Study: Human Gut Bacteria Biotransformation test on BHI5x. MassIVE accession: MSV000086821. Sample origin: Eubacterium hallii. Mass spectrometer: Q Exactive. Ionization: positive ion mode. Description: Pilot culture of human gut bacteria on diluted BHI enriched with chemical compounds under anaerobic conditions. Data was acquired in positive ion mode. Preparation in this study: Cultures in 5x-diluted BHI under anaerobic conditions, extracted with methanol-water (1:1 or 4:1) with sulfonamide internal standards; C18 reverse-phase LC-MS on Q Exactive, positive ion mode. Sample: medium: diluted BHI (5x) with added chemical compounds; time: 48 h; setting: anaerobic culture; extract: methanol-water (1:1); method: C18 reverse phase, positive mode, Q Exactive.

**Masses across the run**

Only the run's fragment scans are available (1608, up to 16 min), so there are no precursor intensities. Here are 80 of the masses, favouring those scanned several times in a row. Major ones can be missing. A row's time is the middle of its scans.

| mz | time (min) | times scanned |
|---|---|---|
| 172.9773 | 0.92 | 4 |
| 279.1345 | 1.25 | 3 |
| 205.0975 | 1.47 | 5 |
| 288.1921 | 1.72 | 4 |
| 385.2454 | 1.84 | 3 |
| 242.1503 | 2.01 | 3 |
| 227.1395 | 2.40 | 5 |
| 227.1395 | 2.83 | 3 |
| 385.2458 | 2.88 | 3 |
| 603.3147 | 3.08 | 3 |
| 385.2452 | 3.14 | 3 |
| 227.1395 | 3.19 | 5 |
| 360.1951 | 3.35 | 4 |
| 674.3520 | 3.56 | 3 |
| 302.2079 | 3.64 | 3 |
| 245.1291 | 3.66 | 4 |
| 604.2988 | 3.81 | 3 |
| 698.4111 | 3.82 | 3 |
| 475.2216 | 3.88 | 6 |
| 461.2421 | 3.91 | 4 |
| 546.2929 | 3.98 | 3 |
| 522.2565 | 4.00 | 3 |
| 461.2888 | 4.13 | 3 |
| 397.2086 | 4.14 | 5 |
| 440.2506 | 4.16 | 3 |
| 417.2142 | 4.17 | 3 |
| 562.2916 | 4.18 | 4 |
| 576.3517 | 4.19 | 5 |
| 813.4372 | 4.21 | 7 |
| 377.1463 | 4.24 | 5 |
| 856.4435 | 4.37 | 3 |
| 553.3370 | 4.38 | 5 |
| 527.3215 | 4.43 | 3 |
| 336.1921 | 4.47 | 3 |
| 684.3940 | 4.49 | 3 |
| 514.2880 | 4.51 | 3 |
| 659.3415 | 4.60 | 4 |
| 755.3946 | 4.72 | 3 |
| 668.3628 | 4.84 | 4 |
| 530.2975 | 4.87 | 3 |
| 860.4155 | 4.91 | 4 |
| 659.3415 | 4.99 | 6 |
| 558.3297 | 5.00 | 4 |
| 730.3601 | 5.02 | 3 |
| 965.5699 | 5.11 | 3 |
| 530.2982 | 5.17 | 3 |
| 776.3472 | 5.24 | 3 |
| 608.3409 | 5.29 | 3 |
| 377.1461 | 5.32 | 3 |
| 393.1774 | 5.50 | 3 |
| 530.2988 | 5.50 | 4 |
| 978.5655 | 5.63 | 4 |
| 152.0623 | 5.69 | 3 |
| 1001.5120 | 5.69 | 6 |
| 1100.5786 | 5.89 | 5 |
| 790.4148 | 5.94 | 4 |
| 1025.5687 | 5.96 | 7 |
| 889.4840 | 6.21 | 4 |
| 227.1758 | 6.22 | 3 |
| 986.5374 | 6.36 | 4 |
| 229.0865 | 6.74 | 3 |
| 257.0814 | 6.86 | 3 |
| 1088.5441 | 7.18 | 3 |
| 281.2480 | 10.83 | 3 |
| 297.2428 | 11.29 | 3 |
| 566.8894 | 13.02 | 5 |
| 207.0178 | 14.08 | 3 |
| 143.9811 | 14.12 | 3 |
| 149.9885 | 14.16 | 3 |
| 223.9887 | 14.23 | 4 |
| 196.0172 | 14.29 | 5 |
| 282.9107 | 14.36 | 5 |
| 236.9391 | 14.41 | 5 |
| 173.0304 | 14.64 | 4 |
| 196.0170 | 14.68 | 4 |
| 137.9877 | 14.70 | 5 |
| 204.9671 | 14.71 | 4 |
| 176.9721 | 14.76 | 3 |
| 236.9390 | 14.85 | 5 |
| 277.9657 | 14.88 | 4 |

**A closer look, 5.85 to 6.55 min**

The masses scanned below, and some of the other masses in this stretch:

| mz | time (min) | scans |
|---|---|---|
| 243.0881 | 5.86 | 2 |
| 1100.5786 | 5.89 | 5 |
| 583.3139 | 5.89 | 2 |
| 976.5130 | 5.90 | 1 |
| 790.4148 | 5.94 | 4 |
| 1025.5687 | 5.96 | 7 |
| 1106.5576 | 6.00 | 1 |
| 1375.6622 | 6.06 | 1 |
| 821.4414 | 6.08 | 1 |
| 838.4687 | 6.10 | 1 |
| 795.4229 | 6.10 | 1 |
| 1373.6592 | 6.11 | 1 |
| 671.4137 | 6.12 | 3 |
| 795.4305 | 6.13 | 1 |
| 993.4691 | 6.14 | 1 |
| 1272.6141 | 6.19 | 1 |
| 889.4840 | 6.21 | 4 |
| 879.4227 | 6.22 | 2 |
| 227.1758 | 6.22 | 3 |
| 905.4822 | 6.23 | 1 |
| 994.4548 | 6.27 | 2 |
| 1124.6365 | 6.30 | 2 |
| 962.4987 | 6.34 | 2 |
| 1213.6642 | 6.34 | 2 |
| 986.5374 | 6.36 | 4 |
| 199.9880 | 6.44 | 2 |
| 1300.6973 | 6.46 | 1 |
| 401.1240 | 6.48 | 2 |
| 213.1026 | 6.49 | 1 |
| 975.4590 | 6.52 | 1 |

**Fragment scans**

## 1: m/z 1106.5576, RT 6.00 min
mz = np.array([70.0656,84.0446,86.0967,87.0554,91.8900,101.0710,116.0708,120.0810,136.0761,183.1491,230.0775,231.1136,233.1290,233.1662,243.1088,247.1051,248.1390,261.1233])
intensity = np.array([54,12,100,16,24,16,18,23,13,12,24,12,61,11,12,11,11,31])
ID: Ion formula probably C53H76N11O15+. Confidence 0.71.
Fragment ions: 261.1233: C14H17N2O3+; 248.1390: C13H18N3O2+; 247.1051: C9H11N8O+; 233.1662: C14H21N2O+; 233.1290: C13H17N2O2+; 231.1136: C13H15N2O2+; 230.0775: C8H12N3O5+; 183.1491: C10H19N2O+; 136.0761: C8H10NO+; 120.0810: C8H10N+; 116.0708: C5H10NO2+; 101.0710: C4H9N2O+; 87.0554: C3H7N2O+; 86.0967: C5H12N+; 84.0446: C4H6NO+; 70.0656: C4H8N+

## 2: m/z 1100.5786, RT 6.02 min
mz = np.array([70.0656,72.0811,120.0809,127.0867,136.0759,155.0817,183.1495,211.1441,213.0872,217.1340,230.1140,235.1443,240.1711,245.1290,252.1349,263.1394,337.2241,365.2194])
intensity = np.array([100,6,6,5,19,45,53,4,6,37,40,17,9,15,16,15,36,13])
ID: [M+H]+ of C55H77N11O13; a weak lead is CCC(C)C(NC(=O)C1CCCN1C(=O)CNC(=O)C1CCCN1C(=O)C(Cc1ccccc1)NC(=O)C1CCCN1C(=O)C(Cc1ccc(O)cc1)NC(=O)C(N)C(C)C)C(=O)N1CCCC1C(=O)NC(CC(N)=O)C(=O)O or something close to it. Confidence 0.56. Likely class: Carboxylic acids and derivatives.
Fragment ions: 337.2241: C17H29N4O3+; 263.1394: C14H19N2O3+; 252.1349: C12H18N3O3+; 245.1290: C14H17N2O2+; 240.1711: C12H22N3O2+; 235.1443: C13H19N2O2+; 230.1140: C9H16N3O4+; 217.1340: C13H17N2O+; 213.0872: C9H13N2O4+; 183.1495: C10H19N2O+; 155.0817: C7H11N2O2+; 136.0759: C8H10NO+; 127.0867: C6H11N2O+; 120.0809: C8H10N+; 72.0811: C4H10N+; 70.0656: C4H8N+

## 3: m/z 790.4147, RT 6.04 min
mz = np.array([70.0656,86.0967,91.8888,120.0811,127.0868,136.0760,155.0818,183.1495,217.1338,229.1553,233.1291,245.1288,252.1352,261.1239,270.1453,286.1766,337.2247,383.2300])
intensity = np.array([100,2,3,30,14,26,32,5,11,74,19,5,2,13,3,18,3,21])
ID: [M+H]+ of C41H55N7O9; a weak lead is CCC(C)C(NC(=O)C1CCCN1C(=O)CNC(=O)C1CCCN1C(=O)C(Cc1ccccc1)NC(=O)C1CCCN1C(=O)C(N)Cc1ccc(O)cc1)C(=O)O or something close to it. Confidence 0.70.
Fragment ions: 383.2300: C18H31N4O5+; 286.1766: C13H24N3O4+; 261.1239: C14H17N2O3+; 245.1288: C14H17N2O2+; 233.1291: C13H17N2O2+; 229.1553: C11H21N2O3+; 217.1338: C13H17N2O+; 183.1495: C10H19N2O+; 155.0818: C7H11N2O2+; 136.0760: C8H10NO+; 127.0868: C6H11N2O+; 120.0811: C8H10N+; 70.0656: C4H8N+

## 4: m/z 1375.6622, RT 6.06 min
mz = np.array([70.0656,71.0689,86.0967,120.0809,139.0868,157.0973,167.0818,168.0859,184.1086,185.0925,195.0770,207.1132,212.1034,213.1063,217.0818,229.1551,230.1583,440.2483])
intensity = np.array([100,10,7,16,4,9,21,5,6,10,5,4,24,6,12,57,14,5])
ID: By mass alone: 167.0818 C8H11N2O2+, 157.0973 C7H13N2O2+, 120.0809 C8H10N+, 86.0967 C5H12N+, 70.0656 C4H8N+. Often a marker: 120.0809 (phenylalanine immonium), 70.0656 (proline immonium); isomers are possible. Formula: undetermined. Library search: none.

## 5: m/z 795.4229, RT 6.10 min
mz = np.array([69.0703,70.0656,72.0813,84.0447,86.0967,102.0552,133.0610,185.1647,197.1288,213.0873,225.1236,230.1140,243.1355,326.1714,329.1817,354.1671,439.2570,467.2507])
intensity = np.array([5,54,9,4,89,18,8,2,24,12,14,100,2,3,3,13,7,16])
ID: C36H59N8O12+; most likely C36H58N8O12 as [M+H]+. No structure assigned. Confidence 0.89.
Fragment ions: 230.1140: C9H16N3O4+; 225.1236: C11H17N2O3+; 213.0873: C9H13N2O4+; 197.1288: C10H17N2O2+; 133.0610: C4H9N2O3+; 102.0552: C4H8NO2+; 86.0967: C5H12N+; 84.0447: C4H6NO+; 72.0813: C4H10N+; 70.0656: C4H8N+; 69.0703: C5H9+

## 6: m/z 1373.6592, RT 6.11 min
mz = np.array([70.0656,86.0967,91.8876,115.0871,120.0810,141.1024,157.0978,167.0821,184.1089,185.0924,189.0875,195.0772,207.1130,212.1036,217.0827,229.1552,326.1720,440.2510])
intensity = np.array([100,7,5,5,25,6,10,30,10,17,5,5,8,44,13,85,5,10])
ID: By mass alone: 167.0821 C8H11N2O2+, 157.0978 C7H13N2O2+, 141.1024 C7H13N2O+, 120.0810 C8H10N+, 86.0967 C5H12N+, 70.0656 C4H8N+. Often a marker: 120.0810 (phenylalanine immonium), 70.0656 (proline immonium); isomers are possible. Formula: undetermined. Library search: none.

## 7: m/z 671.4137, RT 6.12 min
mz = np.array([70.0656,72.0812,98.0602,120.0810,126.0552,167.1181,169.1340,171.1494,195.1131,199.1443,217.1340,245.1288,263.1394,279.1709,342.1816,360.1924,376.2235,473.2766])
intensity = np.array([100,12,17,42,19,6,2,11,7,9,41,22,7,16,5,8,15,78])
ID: [M+H]+ of C35H54N6O7; a weak lead is CC(C)CC(NC(=O)C(Cc1ccccc1)NC(=O)C1CCCN1C(=O)C1CCCN1C(=O)C(NC(=O)C(N)C(C)C)C(C)C)C(=O)O or something close to it. Confidence 0.61. Likely class: Polypeptides.
Fragment ions: 473.2766: C25H37N4O5+; 376.2235: C20H30N3O4+; 360.1924: C19H26N3O4+; 342.1816: C19H24N3O3+; 279.1709: C15H23N2O3+; 263.1394: C14H19N2O3+; 245.1288: C14H17N2O2+; 217.1340: C13H17N2O+; 199.1443: C10H19N2O2+; 195.1131: C10H15N2O2+; 171.1494: C9H19N2O+; 167.1181: C9H15N2O+; 126.0552: C6H8NO2+; 120.0810: C8H10N+; 98.0602: C5H8NO+; 72.0812: C4H10N+; 70.0656: C4H8N+

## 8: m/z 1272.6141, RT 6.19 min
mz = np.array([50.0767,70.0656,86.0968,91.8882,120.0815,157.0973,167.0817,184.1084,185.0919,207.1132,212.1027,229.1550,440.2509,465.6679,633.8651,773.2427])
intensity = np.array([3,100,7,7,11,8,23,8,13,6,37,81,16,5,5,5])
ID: By mass alone: 167.0817 C8H11N2O2+, 157.0973 C7H13N2O2+, 86.0968 C5H12N+, 70.0656 C4H8N+. Often a marker: 70.0656 (proline immonium); isomers are possible. Formula: undetermined. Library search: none.

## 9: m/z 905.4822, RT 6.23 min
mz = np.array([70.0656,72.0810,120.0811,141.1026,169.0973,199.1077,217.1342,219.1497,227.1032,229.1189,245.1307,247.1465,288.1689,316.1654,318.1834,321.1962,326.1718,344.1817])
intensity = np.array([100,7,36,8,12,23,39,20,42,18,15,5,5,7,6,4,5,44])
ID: [M+H]+ of C46H64N8O11; a weak lead is CC(NC(=O)C(NC(=O)C(N)Cc1ccccc1)C(C)C)C(=O)N1CCCC1C(=O)NC(Cc1ccccc1)C(=O)N1CCCC1C(=O)NC(CCC(=O)O)C(=O)NC(C(=O)O)C(C)C or something close to it. Confidence 0.63. Likely class: Carboxylic acids and derivatives. This scan alone may not settle the call.
Fragment ions: 344.1817: C15H26N3O6+; 326.1718: C15H24N3O5+; 321.1962: C21H25N2O+; 316.1654: C17H22N3O3+; 229.1189: C10H17N2O4+; 227.1032: C10H15N2O4+; 219.1497: C13H19N2O+; 217.1342: C13H17N2O+; 199.1077: C9H15N2O3+; 169.0973: C8H13N2O2+; 141.1026: C7H13N2O+; 120.0811: C8H10N+; 72.0810: C4H10N+; 70.0656: C4H8N+

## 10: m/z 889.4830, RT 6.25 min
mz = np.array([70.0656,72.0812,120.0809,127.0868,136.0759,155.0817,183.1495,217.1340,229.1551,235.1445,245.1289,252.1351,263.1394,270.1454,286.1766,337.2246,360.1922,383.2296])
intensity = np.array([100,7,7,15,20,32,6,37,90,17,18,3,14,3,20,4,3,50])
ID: [M+H]+ of C46H64N8O10; a weak lead is CCC(C)C(NC(=O)C1CCCN1C(=O)CNC(=O)C1CCCN1C(=O)C(Cc1ccccc1)NC(=O)C1CCCN1C(=O)C(Cc1ccc(O)cc1)NC(=O)C(N)C(C)C)C(=O)O or something close to it. Confidence 0.52. Likely class: Carboxylic acids and derivatives.
Ranked candidates for C46H64N8O10 [M+H]+: 0.23 CCC(C)C(NC(=O)C1CCCN1C(=O)CNC(=O)C1CCCN1C(=O)C(Cc1ccccc1)NC(=O)C1CCCN1C(=O)C(Cc1ccc(O)cc1)NC(=O)C(N)C(C)C)C(=O)O; 0.03 CCC(C)C(NC(=O)C1CCCN1C(=O)CNC(=O)C1CCCN1C(=O)C(Cc1ccccc1)NC(=O)C1CCCN1C(=O)C(NC(=O)C(N)Cc1ccc(O)cc1)C(C)C)C(=O)O (in silico); 0.74 not listed
Fragment ions: 383.2296: C18H31N4O5+; 286.1766: C13H24N3O4+; 263.1394: C14H19N2O3+; 245.1289: C14H17N2O2+; 235.1445: C13H19N2O2+; 229.1551: C11H21N2O3+; 217.1340: C13H17N2O+; 183.1495: C10H19N2O+; 155.0817: C7H11N2O2+; 136.0759: C8H10NO+; 127.0868: C6H11N2O+; 120.0809: C8H10N+; 72.0812: C4H10N+; 70.0656: C4H8N+

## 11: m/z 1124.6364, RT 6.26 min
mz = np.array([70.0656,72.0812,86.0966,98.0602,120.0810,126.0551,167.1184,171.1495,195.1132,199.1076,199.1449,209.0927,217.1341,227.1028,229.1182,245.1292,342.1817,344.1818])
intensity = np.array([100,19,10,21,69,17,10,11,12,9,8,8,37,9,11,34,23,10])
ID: By mass alone: 171.1495 C9H19N2O+, 167.1184 C9H15N2O+, 126.0551 C6H8NO2+, 120.0810 C8H10N+, 98.0602 C5H8NO+, 86.0966 C5H12N+, 72.0812 C4H10N+, 70.0656 C4H8N+. Often a marker: 120.0810 (phenylalanine immonium), 70.0656 (proline immonium); isomers are possible. Formula: undetermined. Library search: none.

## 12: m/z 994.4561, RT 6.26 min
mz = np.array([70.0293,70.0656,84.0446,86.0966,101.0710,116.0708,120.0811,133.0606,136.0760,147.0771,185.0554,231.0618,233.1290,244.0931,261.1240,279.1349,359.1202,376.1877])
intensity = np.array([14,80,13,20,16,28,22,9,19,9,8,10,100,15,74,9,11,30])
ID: By mass alone: 147.0771 C5H11N2O3+, 136.0760 C8H10NO+, 120.0811 C8H10N+, 116.0708 C5H10NO2+, 101.0710 C4H9N2O+, 86.0966 C5H12N+, 84.0446 C4H6NO+, 70.0656 C4H8N+, 70.0293 C3H4NO+. Often a marker: 136.0760 (tyrosine immonium), 120.0811 (phenylalanine immonium), 86.0966 (leucine or isoleucine immonium); isomers are possible. Formula: undetermined. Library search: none.

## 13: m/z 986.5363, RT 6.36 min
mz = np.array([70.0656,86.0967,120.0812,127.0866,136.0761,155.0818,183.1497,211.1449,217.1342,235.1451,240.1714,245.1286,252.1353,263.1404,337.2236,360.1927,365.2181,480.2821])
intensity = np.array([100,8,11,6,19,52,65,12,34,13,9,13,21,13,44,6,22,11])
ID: [M+H]+ of C51H71N9O11; a weak lead is CCC(C)C(NC(=O)C1CCCN1C(=O)CNC(=O)C1CCCN1C(=O)C(Cc1ccccc1)NC(=O)C1CCCN1C(=O)C(Cc1ccc(O)cc1)NC(=O)C(N)C(C)C)C(=O)N1CCCC1C(=O)O or something close to it. Confidence 0.52.
Ranked candidates for C51H71N9O11 [M+H]+: 0.35 CCC(C)C(NC(=O)C1CCCN1C(=O)CNC(=O)C1CCCN1C(=O)C(Cc1ccccc1)NC(=O)C1CCCN1C(=O)C(Cc1ccc(O)cc1)NC(=O)C(N)C(C)C)C(=O)N1CCCC1C(=O)O; 0.65 not listed
Fragment ions: 263.1404: C14H19N2O3+; 252.1353: C12H18N3O3+; 245.1286: C14H17N2O2+; 240.1714: C12H22N3O2+; 235.1451: C13H19N2O2+; 217.1342: C13H17N2O+; 211.1449: C11H19N2O2+; 183.1497: C10H19N2O+; 155.0818: C7H11N2O2+; 136.0761: C8H10NO+; 127.0866: C6H11N2O+; 120.0812: C8H10N+; 86.0967: C5H12N+; 70.0656: C4H8N+

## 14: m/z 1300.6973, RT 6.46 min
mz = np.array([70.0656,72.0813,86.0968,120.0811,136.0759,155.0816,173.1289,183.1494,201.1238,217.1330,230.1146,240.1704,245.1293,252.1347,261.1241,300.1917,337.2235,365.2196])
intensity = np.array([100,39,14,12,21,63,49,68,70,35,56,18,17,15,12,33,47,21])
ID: Ion formula probably C64H94N13O16+. Confidence 0.59.
Fragment ions: 300.1917: C14H26N3O4+; 261.1241: C14H17N2O3+; 252.1347: C12H18N3O3+; 245.1293: C14H17N2O2+; 240.1704: C12H22N3O2+; 201.1238: C9H17N2O3+; 183.1494: C10H19N2O+; 173.1289: C8H17N2O2+; 155.0816: C7H11N2O2+; 136.0759: C8H10NO+; 120.0811: C8H10N+; 86.0968: C5H12N+; 72.0813: C4H10N+; 70.0656: C4H8N+

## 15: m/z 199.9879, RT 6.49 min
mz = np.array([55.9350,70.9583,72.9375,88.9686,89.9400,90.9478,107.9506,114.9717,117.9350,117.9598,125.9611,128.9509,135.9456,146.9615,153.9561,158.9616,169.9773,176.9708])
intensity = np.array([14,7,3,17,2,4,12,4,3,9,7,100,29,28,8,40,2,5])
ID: Reads as inorganic or metal-containing ion. Confidence 0.80.

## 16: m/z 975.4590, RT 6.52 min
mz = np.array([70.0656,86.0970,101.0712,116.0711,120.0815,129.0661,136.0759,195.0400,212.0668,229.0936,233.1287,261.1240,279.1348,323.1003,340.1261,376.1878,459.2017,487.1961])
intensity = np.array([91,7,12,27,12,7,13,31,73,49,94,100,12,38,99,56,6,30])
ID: Ion formula probably C47H63N10O13+. Confidence 0.86. Likely class: Polypeptides.
Fragment ions: 323.1003: C14H11N8O2+; 261.1240: C14H17N2O3+; 233.1287: C13H17N2O2+; 229.0936: C8H13N4O4+; 212.0668: C8H10N3O4+; 195.0400: C8H7N2O4+; 136.0759: C8H10NO+; 129.0661: C5H9N2O2+; 120.0815: C8H10N+; 116.0711: C5H10NO2+; 101.0712: C4H9N2O+; 86.0970: C5H12N+; 70.0656: C4H8N+

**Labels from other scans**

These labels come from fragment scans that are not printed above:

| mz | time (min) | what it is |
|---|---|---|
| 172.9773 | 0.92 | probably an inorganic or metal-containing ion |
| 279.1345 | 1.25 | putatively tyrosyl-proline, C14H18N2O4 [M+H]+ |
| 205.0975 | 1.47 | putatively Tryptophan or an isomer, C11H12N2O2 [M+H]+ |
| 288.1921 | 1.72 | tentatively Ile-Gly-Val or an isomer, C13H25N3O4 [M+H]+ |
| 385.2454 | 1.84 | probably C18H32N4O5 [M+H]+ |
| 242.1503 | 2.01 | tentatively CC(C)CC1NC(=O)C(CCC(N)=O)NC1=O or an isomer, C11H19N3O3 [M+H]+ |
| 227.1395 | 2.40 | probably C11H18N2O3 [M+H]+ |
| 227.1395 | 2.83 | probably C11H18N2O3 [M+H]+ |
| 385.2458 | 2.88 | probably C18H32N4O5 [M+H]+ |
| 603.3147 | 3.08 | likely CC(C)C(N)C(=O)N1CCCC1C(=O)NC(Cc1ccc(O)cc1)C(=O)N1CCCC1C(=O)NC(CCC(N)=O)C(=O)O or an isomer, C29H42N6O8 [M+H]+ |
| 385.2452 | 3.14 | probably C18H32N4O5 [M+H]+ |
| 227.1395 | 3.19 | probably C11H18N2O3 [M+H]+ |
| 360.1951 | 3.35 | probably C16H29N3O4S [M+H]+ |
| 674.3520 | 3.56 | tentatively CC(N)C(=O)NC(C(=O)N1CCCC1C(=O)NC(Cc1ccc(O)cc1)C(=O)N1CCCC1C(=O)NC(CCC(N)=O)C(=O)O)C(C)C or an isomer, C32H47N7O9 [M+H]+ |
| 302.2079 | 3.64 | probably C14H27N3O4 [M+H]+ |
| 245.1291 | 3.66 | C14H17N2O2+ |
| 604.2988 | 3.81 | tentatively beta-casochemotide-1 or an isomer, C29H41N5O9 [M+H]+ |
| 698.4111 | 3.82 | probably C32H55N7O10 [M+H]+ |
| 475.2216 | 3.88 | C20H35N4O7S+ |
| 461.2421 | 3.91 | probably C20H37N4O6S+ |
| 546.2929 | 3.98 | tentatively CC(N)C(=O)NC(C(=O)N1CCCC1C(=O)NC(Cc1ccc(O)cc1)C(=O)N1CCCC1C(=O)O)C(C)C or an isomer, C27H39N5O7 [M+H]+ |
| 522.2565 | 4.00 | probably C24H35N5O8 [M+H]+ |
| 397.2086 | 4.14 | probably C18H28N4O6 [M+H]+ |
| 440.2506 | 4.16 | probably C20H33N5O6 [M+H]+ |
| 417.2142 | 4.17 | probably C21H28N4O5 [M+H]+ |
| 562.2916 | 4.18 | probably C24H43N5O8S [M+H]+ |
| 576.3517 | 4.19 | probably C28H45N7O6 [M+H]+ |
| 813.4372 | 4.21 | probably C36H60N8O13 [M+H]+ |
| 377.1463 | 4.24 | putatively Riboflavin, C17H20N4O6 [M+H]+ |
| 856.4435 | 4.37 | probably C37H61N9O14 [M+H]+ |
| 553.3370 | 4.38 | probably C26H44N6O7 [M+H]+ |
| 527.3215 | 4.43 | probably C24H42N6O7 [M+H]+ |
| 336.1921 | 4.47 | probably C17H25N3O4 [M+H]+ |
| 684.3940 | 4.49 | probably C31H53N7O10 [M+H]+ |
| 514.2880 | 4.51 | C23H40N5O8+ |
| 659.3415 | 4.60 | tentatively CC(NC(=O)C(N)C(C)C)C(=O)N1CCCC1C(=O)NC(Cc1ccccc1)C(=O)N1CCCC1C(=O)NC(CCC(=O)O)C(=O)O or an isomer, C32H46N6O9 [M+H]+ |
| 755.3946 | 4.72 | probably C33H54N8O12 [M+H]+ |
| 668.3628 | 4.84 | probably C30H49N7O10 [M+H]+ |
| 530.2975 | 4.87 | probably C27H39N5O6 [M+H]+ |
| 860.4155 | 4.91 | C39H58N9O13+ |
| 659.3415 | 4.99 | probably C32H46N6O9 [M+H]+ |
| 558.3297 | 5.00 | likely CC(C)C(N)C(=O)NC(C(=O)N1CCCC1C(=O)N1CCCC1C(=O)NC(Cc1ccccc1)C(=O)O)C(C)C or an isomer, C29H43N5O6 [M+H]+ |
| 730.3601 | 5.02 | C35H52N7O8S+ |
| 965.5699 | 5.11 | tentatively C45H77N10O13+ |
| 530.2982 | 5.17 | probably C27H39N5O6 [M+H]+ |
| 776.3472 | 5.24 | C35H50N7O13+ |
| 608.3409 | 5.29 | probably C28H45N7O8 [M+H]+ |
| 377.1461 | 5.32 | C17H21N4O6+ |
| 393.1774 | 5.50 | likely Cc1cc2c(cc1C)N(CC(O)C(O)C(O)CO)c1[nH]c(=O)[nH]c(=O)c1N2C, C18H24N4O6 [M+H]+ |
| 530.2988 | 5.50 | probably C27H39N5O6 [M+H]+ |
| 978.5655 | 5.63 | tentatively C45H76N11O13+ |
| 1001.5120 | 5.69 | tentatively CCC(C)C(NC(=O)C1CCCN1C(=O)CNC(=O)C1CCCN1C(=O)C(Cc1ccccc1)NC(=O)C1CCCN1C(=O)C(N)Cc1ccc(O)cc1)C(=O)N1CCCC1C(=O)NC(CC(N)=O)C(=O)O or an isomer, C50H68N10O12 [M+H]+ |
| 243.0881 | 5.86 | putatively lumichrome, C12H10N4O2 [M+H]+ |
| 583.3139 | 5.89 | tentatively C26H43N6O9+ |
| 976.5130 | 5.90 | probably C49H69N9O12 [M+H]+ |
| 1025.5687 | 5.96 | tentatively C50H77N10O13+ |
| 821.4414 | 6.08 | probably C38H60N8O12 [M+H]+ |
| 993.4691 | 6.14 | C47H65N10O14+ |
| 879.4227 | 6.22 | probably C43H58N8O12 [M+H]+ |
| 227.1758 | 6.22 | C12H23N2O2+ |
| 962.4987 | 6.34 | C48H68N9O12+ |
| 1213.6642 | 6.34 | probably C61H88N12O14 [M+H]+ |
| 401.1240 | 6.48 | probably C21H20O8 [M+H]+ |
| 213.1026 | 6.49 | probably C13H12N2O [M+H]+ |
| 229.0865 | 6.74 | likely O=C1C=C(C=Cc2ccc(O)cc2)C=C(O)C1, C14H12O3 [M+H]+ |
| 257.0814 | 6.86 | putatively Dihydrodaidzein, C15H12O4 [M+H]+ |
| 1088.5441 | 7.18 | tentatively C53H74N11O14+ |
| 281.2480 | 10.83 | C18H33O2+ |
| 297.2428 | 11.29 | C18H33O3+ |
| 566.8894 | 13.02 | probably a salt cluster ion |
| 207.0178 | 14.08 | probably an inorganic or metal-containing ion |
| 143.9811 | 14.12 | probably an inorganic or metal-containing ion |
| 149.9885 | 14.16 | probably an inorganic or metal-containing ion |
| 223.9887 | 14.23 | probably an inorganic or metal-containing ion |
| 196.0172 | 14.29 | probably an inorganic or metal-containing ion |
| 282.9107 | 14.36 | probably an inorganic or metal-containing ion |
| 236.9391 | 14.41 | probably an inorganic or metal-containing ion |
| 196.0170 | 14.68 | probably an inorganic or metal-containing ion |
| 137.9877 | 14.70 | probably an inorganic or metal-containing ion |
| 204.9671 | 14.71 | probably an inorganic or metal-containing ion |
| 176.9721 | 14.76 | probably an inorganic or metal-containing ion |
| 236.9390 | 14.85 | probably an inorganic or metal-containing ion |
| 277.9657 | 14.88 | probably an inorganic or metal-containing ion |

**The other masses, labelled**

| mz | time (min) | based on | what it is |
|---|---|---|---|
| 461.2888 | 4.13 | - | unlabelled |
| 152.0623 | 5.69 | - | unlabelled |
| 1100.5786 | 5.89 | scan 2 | tentatively CCC(C)C(NC(=O)C1CCCN1C(=O)CNC(=O)C1CCCN1C(=O)C(Cc1ccccc1)NC(=O)C1CCCN1C(=O)C(Cc1ccc(O)cc1)NC(=O)C(N)C(C)C)C(=O)N1CCCC1C(=O)NC(CC(N)=O)C(=O)O or an isomer, C55H77N11O13 [M+H]+ |
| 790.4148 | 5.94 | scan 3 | tentatively CCC(C)C(NC(=O)C1CCCN1C(=O)CNC(=O)C1CCCN1C(=O)C(Cc1ccccc1)NC(=O)C1CCCN1C(=O)C(N)Cc1ccc(O)cc1)C(=O)O or an isomer, C41H55N7O9 [M+H]+ |
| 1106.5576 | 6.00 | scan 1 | tentatively C53H76N11O15+ |
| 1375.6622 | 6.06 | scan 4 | unlabelled |
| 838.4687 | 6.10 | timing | probably [M+NH4]+ of the molecule that gives 821.4414 (C38H60N8O12) |
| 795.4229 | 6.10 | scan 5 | probably C36H58N8O12 [M+H]+ |
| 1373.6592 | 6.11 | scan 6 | unlabelled |
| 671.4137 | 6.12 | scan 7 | tentatively CC(C)CC(NC(=O)C(Cc1ccccc1)NC(=O)C1CCCN1C(=O)C1CCCN1C(=O)C(NC(=O)C(N)C(C)C)C(C)C)C(=O)O or an isomer, C35H54N6O7 [M+H]+ |
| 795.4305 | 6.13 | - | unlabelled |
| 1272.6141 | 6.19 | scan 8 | unlabelled |
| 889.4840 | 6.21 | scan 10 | tentatively CCC(C)C(NC(=O)C1CCCN1C(=O)CNC(=O)C1CCCN1C(=O)C(Cc1ccccc1)NC(=O)C1CCCN1C(=O)C(Cc1ccc(O)cc1)NC(=O)C(N)C(C)C)C(=O)O or an isomer, C46H64N8O10 [M+H]+ |
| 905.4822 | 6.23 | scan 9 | tentatively CC(NC(=O)C(NC(=O)C(N)Cc1ccccc1)C(C)C)C(=O)N1CCCC1C(=O)NC(Cc1ccccc1)C(=O)N1CCCC1C(=O)NC(CCC(=O)O)C(=O)NC(C(=O)O)C(C)C or an isomer, C46H64N8O11 [M+H]+ |
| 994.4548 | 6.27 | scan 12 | unlabelled |
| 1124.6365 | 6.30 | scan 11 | unlabelled |
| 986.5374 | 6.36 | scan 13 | tentatively CCC(C)C(NC(=O)C1CCCN1C(=O)CNC(=O)C1CCCN1C(=O)C(Cc1ccccc1)NC(=O)C1CCCN1C(=O)C(Cc1ccc(O)cc1)NC(=O)C(N)C(C)C)C(=O)N1CCCC1C(=O)O or an isomer, C51H71N9O11 [M+H]+ |
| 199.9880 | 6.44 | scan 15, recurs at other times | probably an inorganic or metal-containing ion (perhaps background, or a peak's tail) |
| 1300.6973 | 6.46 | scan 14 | tentatively C64H94N13O16+ |
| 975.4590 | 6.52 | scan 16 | tentatively C47H63N10O13+ |
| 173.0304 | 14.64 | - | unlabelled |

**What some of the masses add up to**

- At 6.08 min, 2 masses probably come from one molecule, C38H60N8O12: 821.4414 [M+H]+ and 838.4687 [M+NH4]+.